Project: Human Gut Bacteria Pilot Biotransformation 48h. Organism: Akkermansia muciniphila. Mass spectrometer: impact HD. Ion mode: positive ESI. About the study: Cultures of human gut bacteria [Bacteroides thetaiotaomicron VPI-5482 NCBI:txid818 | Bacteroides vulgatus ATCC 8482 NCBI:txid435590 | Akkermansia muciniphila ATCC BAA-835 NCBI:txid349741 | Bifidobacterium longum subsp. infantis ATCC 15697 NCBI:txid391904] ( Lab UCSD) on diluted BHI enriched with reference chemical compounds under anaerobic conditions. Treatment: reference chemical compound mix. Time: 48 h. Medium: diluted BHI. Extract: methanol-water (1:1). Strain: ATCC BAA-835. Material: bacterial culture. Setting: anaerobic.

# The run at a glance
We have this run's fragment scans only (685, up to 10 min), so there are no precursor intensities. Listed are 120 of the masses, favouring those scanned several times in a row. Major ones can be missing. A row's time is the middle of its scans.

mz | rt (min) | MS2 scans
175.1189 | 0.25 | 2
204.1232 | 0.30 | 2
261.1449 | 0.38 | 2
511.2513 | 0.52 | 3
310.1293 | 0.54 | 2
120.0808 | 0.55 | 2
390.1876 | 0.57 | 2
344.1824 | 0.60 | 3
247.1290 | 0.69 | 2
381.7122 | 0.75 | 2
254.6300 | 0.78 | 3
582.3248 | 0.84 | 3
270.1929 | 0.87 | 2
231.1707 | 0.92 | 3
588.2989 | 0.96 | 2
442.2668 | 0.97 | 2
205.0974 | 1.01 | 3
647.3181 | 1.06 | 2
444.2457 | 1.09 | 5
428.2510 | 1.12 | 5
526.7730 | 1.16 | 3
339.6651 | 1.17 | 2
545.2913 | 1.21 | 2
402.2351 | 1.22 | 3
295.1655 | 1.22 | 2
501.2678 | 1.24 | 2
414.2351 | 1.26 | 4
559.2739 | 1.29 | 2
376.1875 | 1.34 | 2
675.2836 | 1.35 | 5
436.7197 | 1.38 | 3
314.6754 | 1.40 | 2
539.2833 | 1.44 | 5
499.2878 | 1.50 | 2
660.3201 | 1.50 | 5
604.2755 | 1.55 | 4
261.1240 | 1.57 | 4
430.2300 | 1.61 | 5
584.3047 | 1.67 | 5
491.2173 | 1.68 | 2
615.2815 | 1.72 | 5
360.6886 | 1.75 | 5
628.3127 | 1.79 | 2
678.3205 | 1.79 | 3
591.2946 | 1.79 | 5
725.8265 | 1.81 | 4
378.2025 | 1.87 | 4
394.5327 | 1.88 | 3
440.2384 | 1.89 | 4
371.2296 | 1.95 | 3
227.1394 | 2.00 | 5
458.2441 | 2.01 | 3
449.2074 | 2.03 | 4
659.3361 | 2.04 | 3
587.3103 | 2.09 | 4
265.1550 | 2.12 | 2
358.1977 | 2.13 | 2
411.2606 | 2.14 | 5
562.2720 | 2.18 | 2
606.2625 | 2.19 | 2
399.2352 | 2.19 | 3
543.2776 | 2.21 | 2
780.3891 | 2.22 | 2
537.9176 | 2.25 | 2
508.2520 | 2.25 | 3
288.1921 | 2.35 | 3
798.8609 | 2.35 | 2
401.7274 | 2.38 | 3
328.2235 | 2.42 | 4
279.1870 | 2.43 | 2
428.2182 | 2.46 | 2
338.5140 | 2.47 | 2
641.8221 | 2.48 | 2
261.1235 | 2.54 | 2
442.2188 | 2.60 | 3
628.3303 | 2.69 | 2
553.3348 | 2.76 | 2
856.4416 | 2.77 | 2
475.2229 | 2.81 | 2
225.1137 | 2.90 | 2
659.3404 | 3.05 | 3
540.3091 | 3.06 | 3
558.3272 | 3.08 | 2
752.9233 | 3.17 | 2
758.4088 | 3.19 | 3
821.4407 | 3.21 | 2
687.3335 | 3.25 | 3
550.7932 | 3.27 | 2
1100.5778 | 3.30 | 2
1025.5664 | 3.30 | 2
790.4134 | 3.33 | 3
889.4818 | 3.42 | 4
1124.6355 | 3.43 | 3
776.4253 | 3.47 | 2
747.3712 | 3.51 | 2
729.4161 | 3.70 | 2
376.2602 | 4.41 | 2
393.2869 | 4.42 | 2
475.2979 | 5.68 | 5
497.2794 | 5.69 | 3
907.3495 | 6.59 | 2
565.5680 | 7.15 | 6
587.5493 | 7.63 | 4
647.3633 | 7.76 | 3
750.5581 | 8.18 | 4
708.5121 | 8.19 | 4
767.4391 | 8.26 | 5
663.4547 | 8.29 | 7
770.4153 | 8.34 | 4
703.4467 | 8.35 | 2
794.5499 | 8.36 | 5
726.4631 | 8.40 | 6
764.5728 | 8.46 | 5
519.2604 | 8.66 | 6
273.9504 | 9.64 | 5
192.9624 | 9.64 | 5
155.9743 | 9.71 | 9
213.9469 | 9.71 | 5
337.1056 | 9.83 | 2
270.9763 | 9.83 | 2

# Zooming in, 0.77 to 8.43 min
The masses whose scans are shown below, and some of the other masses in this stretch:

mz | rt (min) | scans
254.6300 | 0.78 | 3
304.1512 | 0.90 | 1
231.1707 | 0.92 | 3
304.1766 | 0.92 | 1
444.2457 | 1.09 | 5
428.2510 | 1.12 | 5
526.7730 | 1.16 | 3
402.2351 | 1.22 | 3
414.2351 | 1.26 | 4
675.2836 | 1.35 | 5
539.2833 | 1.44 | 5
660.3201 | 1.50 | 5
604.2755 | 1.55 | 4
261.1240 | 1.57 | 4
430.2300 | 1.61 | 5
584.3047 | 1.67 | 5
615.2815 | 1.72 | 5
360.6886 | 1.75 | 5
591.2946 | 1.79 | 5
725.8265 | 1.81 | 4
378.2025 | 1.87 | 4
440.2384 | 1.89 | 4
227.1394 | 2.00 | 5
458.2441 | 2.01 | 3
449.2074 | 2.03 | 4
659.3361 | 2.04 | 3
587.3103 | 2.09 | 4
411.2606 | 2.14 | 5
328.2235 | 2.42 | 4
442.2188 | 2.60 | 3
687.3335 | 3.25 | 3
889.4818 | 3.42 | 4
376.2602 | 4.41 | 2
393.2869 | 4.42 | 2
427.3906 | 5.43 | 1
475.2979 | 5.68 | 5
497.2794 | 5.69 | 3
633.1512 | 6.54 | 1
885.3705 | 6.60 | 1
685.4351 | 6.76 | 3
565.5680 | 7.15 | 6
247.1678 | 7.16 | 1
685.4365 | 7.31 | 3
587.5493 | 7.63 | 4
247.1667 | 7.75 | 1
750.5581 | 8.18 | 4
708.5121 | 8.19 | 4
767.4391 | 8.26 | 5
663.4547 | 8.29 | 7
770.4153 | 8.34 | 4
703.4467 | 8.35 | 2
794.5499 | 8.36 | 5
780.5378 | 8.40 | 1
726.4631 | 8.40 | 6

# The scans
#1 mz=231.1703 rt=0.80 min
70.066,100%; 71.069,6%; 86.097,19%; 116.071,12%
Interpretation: C11H23N2O3+; most likely C11H22N2O3 as [M+H]+. No structure assigned. Likely class: Carboxylic acids and derivatives.
Fragment ions: m/z 70.066 C4H8N+ | m/z 86.097 C5H12N+ | m/z 116.071 C5H10NO2+

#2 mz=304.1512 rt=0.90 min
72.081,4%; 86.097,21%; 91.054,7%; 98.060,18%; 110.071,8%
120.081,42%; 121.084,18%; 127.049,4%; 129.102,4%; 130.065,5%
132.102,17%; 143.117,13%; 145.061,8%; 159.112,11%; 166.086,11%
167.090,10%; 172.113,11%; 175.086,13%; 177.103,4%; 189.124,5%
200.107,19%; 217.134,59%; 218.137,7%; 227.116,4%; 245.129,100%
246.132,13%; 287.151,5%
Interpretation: Tentative composition C12H22N3O6+. This scan alone may not settle the call.

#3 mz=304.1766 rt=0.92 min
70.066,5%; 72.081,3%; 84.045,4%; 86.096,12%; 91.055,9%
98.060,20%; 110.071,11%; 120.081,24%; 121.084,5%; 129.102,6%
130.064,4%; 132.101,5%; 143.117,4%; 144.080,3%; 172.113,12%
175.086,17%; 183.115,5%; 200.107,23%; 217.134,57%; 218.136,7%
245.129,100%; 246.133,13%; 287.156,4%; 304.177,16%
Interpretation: Likely N=C(N)NCCCC1NC(=O)C(Cc2ccccc2)NC1=O or a close isomer (C15H21N5O2, [M+H]+). Likely class: Carboxylic acids and derivatives.
Fragment ions: m/z 84.045 C4H6NO+ | m/z 86.096 C5H12N+ | m/z 91.055 C7H7+ | m/z 98.060 C5H8NO+ | m/z 110.071 C5H8N3+ | m/z 172.113 C12H14N+ | m/z 175.086 C10H11N2O+ | m/z 200.107 C13H14NO+ | m/z 217.134 C13H17N2O+ (C2H5N3O lost) | m/z 245.129 C14H17N2O2+ (CH5N3 lost) | m/z 304.177 precursor

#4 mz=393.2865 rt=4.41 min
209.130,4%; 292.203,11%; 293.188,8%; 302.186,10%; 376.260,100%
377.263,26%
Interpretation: [M+NH4]+ of C21H33N3O3; best candidate, uncertain: CC(C)(C)C(=O)Nc1cc(NC(=O)C(C)(C)C)cc(NC(=O)C(C)(C)C)c1. Likely class: Benzene and substituted derivatives.
Ranked candidates for C21H33N3O3 [M+NH4]+: CC(C)(C)C(=O)Nc1cc(NC(=O)C(C)(C)C)cc(NC(=O)C(C)(C)C)c1 (0.67) | N-[3,5-bis(2-methylbutanoylamino)phenyl]-2-methylbutanamide, CCC(C)C(=O)Nc1cc(NC(=O)C(C)CC)cc(NC(=O)C(C)CC)c1 (0.05) | other (0.28)
Fragment ions: m/z 292.203 C16H26N3O2+ | m/z 302.186 C19H26O3+• | m/z 376.260 C21H34N3O3+ (NH3 lost)

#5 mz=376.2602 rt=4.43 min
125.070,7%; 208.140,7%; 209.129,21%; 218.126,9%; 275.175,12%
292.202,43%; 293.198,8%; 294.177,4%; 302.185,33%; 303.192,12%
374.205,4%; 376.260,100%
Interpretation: Comes out with scan 4, and the two masses fit one molecule, C21H33N3O3, as [M+NH4]+ there and [M+H]+ here. Likely CC(C)(C)C(=O)Nc1cc(NC(=O)C(C)(C)C)cc(NC(=O)C(C)(C)C)c1 (C21H33N3O3, [M+H]+). This scan alone may not settle the call.
Ranked candidates for C21H33N3O3 [M+H]+: CC(C)(C)C(=O)Nc1cc(NC(=O)C(C)(C)C)cc(NC(=O)C(C)(C)C)c1 (0.71) | other (0.29)
Fragment ions: m/z 209.129 C11H17N2O2+ | m/z 275.175 C16H23N2O2+ (*c1cc(NC(=O)C(C)(C)C)cc(NC(=O)C(C)(C)C)c1) | m/z 292.202 C16H26N3O2+ (*Nc1cc(NC(=O)C(C)(C)C)cc(NC(=O)C(C)(C)C)c1) | m/z 293.198 C17H27NO3+• | m/z 376.260 precursor

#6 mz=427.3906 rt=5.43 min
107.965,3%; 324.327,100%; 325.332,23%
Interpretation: [M+H]+ of C25H50N2O3; a weak lead is carboxymethyl-dimethyl-[3-(octadecanoylamino)propyl]azanium, CCCCCCCCCCCCCCCCCC(=O)NCCC[N+](C)(C)CC(=O)[O-] or something close to it. This scan alone may not settle the call.
Fragment ions: m/z 324.327 C21H42NO+

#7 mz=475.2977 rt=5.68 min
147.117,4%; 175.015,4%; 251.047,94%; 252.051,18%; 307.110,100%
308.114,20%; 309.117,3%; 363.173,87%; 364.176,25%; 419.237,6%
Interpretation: C28H44O4P+; most likely C28H43O4P as [M+H]+. No structure assigned. Likely class: Organic phosphoric acids and derivatives.
Fragment ions: m/z 175.015 C6H8O4P+ | m/z 251.047 C12H12O4P+ | m/z 307.110 C16H20O4P+ | m/z 363.173 C20H28O4P+

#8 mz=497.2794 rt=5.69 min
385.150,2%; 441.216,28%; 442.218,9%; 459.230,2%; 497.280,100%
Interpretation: Comes out with scan 7, and the two masses fit one molecule, C28H43O4P, as [M+H]+ there and [M+Na]+ here. Without that clue: [M+H]+ of C24H40N4O5S; best candidate, uncertain: Cc1c(C)c(S(=O)(=O)NC(N)=NCCCC(N)C(=O)OC(C)(C)C)c(C)c2c1OC(C)(C)CC2. This scan alone may not settle the call.
Ranked candidates for C24H40N4O5S [M+H]+: Cc1c(C)c(S(=O)(=O)NC(N)=NCCCC(N)C(=O)OC(C)(C)C)c(C)c2c1OC(C)(C)CC2 (0.62) | other (0.38)
Fragment ions: m/z 441.216 C20H33N4O5S+ (C4H8 lost) | m/z 497.280 precursor

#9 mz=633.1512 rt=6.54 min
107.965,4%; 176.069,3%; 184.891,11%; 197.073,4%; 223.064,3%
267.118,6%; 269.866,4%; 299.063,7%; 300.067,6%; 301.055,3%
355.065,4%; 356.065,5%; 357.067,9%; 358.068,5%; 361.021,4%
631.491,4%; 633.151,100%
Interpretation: Likely siloxane background ion. This scan alone may not settle the call.

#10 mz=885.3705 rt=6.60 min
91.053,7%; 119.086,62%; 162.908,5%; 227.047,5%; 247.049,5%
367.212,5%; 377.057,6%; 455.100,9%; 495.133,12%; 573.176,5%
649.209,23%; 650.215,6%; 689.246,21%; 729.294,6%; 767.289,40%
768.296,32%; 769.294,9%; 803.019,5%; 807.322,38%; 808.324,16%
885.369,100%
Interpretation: [M+H]+ of C53H58O8P2; best candidate, uncertain: CC(C)(c1ccccc1)c1ccc(OP2(=O)OCC3(CO2)COP(=O)(Oc2ccc(C(C)(C)c4ccccc4)cc2C(C)(C)c2ccccc2)OC3)c(C(C)(C)c2ccccc2)c1.
Ranked candidates for C53H58O8P2 [M+H]+: CC(C)(c1ccccc1)c1ccc(OP2(=O)OCC3(CO2)COP(=O)(Oc2ccc(C(C)(C)c4ccccc4)cc2C(C)(C)c2ccccc2)OC3)c(C(C)(C)c2ccccc2)c1 (0.53) | other (0.47)
Fragment ions: m/z 119.086 C9H11+ | m/z 227.047 C10H12O4P+ | m/z 247.049 C6H17O6P2+ | m/z 377.057 C21H14O5P+ | m/z 495.133 C23H29O8P2+ | m/z 573.176 C36H31O3P2+ | m/z 649.209 C42H35O3P2+ | m/z 767.289 C44H49O8P2+ | m/z 768.296 C44H50O8P2+• | m/z 807.322 C47H53O8P2+ (C6H6 lost) | m/z 885.369 precursor

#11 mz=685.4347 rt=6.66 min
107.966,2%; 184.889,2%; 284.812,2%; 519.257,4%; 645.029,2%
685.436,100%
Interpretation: The ion is C42H63NaO4P+. Another ion of the same compound would help confirm this.

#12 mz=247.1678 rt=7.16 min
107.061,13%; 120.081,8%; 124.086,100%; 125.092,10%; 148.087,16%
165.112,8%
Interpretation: Tentative composition C12H19N6+.
Fragment ions: m/z 107.061 C6H7N2+ | m/z 124.086 C6H10N3+ | m/z 148.087 C8H10N3+ (C4H9N3 lost)

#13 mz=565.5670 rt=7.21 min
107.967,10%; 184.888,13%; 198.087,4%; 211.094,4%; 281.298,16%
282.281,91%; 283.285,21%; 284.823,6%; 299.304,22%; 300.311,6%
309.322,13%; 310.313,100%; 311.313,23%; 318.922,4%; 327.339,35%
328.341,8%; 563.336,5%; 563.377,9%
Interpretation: Tentative composition C36H73N2O2+. The call may need more than this one scan.

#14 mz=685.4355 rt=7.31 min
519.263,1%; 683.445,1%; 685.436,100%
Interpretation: Likely siloxane background ion. This scan alone may not settle the call.

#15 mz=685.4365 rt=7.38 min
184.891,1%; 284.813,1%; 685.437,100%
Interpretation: Likely siloxane background ion. This scan alone may not settle the call.

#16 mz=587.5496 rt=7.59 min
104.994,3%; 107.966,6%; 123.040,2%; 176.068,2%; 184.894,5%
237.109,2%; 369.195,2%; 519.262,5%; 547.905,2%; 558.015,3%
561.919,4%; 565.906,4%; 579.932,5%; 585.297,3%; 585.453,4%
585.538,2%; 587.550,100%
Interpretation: Likely inorganic or metal-containing ion. This scan alone may not settle the call.

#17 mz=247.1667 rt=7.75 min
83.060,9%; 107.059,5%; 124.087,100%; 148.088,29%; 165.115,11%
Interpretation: Tentative composition C12H19N6+.
Fragment ions: m/z 83.060 C4H7N2+ | m/z 124.087 C6H10N3+ | m/z 148.088 C8H10N3+ (C4H9N3 lost)

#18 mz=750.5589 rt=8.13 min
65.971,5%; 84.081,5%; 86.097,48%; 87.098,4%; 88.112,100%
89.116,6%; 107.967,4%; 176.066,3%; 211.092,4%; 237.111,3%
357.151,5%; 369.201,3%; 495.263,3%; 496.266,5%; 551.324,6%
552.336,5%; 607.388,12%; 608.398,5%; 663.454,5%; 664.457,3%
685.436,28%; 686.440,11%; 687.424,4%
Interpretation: By mass alone: 88.112 C5H14N+, 86.097 C5H12N+, 84.081 C5H10N+. Possible markers: 86.097 (leucine or isoleucine immonium).

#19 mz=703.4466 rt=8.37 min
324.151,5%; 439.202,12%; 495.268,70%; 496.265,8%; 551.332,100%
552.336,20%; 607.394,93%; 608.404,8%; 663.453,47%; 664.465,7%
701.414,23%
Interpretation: Tentative composition C42H65NaO5P+.
Fragment ions: m/z 495.268 C30H40O4P+ | m/z 607.394 C38H56O4P+ (C4H9NaO lost)

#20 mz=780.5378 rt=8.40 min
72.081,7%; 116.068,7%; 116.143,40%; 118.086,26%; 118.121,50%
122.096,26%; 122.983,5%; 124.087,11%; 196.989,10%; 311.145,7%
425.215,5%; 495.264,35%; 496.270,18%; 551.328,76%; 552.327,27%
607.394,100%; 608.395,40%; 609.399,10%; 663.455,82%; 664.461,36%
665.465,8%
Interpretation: By mass alone: 124.087 C6H10N3+, 118.086 C5H12NO2+, 116.143 C7H18N+, 72.081 C4H10N+.

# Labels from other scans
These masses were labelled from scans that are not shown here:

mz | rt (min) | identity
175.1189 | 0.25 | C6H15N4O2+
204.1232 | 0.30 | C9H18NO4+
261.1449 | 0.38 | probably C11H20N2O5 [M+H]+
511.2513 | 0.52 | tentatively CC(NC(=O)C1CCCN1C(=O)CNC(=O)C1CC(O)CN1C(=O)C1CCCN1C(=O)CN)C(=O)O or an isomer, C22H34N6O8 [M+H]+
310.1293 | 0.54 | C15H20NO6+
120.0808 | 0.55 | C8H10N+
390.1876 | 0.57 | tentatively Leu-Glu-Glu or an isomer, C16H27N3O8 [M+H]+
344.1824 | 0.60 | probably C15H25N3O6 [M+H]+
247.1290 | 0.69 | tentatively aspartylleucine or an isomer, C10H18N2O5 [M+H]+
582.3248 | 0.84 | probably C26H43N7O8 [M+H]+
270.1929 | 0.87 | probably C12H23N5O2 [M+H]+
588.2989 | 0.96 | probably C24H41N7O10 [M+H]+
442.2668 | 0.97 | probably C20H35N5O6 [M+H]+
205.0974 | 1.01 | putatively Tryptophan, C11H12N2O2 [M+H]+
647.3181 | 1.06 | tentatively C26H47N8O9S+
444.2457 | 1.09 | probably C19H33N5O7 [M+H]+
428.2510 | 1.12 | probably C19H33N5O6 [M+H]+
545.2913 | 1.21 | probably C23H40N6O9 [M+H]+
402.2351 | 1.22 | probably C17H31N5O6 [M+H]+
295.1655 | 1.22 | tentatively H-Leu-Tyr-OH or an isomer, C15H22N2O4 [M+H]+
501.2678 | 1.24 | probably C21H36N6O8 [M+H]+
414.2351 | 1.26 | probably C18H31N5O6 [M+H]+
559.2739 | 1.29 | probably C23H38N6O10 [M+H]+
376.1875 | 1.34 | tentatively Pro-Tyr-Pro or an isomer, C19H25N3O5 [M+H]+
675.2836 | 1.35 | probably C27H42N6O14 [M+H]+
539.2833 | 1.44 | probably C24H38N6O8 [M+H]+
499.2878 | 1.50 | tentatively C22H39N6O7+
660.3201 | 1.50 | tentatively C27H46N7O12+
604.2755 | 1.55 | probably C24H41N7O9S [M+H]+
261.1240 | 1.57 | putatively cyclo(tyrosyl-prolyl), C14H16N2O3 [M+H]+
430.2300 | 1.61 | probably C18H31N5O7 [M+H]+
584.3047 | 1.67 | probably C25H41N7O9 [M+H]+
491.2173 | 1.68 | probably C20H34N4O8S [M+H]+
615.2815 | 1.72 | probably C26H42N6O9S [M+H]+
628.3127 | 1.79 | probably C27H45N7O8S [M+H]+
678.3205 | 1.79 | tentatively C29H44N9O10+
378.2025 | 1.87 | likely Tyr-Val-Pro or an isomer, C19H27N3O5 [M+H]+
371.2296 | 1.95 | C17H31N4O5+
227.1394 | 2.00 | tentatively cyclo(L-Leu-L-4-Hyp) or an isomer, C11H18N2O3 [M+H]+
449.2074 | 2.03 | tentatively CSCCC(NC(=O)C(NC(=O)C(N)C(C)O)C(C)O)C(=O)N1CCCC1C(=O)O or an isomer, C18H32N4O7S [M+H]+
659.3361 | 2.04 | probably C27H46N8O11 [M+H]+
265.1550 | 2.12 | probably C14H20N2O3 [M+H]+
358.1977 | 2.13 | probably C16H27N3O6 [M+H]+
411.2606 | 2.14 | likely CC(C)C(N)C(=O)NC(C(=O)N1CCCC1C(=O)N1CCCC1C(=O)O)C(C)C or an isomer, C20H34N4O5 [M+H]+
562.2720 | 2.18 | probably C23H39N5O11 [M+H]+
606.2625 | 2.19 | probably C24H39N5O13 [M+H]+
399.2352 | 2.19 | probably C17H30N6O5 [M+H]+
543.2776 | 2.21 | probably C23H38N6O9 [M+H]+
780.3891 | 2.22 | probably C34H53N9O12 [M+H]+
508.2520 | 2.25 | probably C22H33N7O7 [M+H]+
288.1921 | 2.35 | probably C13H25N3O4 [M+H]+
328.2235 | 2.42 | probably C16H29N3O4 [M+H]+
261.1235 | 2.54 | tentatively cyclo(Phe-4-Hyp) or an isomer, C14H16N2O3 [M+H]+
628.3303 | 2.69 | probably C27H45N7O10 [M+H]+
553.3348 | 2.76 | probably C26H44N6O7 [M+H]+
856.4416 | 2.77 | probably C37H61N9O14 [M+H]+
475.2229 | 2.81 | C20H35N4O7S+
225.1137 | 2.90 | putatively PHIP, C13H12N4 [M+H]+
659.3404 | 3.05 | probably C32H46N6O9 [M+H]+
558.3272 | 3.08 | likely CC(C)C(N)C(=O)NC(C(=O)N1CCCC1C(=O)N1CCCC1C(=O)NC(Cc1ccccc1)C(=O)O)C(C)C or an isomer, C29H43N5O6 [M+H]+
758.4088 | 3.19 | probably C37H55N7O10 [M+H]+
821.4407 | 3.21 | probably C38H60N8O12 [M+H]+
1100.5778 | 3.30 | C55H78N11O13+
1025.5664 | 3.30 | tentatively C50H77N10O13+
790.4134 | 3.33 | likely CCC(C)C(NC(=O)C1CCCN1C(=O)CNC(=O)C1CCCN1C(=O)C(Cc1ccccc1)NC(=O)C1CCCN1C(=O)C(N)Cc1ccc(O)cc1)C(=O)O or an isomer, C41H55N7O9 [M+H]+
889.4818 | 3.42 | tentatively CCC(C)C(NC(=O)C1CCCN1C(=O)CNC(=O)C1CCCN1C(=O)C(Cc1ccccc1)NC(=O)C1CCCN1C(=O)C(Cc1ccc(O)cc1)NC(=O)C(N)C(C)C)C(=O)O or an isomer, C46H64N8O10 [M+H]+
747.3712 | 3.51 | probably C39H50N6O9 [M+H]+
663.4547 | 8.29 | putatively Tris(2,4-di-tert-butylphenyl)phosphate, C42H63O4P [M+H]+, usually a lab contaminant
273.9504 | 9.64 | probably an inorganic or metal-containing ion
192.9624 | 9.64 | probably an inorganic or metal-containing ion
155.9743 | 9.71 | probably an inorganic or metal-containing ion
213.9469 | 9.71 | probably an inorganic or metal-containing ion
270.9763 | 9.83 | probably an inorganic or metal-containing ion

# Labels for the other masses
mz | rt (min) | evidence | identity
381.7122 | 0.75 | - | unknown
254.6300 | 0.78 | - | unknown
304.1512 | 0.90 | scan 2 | tentatively C12H22N3O6+
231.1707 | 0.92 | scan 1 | probably C11H22N2O3 [M+H]+
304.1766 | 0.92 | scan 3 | likely N=C(N)NCCCC1NC(=O)C(Cc2ccccc2)NC1=O or an isomer, C15H21N5O2 [M+H]+
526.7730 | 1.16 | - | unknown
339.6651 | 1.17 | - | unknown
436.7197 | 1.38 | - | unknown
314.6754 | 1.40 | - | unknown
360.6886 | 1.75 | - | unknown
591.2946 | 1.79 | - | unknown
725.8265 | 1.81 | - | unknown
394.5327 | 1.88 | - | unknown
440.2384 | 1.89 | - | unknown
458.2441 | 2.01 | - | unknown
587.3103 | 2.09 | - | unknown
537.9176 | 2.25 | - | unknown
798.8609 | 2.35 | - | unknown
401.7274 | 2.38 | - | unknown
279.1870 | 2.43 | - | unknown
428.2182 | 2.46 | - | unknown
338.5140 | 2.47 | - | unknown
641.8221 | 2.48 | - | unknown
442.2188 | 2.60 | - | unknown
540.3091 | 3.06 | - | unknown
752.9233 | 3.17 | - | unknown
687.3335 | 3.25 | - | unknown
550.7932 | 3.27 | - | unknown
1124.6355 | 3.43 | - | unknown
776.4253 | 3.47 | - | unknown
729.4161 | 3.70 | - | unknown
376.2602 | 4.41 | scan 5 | likely CC(C)(C)C(=O)Nc1cc(NC(=O)C(C)(C)C)cc(NC(=O)C(C)(C)C)c1, C21H33N3O3 [M+H]+, usually a lab contaminant
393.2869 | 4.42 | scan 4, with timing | probably [M+NH4]+ of the molecule that gives 376.2602 (C21H33N3O3), usually a lab contaminant
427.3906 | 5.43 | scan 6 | tentatively carboxymethyl-dimethyl-[3-(octadecanoylamino)propyl]azanium or an isomer, C25H50N2O3 [M+H]+, usually a lab contaminant
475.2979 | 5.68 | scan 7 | probably C28H43O4P [M+H]+
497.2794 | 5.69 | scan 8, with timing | tentatively Cc1c(C)c(S(=O)(=O)NC(N)=NCCCC(N)C(=O)OC(C)(C)C)c(C)c2c1OC(C)(C)CC2, C24H40N4O5S [M+H]+, though it may just be [M+Na]+ of the molecule that gives 475.2979 (C28H43O4P)
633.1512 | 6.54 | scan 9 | probably a siloxane background ion
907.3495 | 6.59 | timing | probably [M+Na]+ of the molecule that gives 885.3705 (C53H58O8P2), usually a lab contaminant
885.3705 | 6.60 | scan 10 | tentatively CC(C)(c1ccccc1)c1ccc(OP2(=O)OCC3(CO2)COP(=O)(Oc2ccc(C(C)(C)c4ccccc4)cc2C(C)(C)c2ccccc2)OC3)c(C(C)(C)c2ccccc2)c1, C53H58O8P2 [M+H]+, usually a lab contaminant
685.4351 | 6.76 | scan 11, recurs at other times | probably C42H63NaO4P+ (perhaps background, or a peak's tail)
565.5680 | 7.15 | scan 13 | tentatively C36H73N2O2+
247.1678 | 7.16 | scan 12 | tentatively C12H19N6+
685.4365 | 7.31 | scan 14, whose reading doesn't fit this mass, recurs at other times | unknown (perhaps background, or a peak's tail)
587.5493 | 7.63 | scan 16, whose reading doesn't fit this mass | unknown
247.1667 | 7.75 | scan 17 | tentatively C12H19N6+
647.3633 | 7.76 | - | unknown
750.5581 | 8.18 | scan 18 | unknown
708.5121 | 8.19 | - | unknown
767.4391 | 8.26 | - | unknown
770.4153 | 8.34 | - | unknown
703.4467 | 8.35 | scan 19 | tentatively C42H65NaO5P+
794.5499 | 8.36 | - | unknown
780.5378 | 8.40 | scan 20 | unknown
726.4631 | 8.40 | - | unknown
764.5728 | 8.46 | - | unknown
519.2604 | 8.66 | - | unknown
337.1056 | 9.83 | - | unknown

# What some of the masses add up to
- At 4.41 min, 2 masses probably come from one molecule, likely CC(C)(C)C(=O)Nc1cc(NC(=O)C(C)(C)C)cc(NC(=O)C(C)(C)C)c1 (C21H33N3O3), usually a lab contaminant: 376.2602 [M+H]+ and 393.2869 [M+NH4]+.
- At 6.60 min, 2 masses probably come from one molecule, tentatively CC(C)(c1ccccc1)c1ccc(OP2(=O)OCC3(CO2)COP(=O)(Oc2ccc(C(C)(C)c4ccccc4)cc2C(C)(C)c2ccccc2)OC3)c(C(C)(C)c2ccccc2)c1 (C53H58O8P2), usually a lab contaminant: 885.3705 [M+H]+ and 907.3495 [M+Na]+.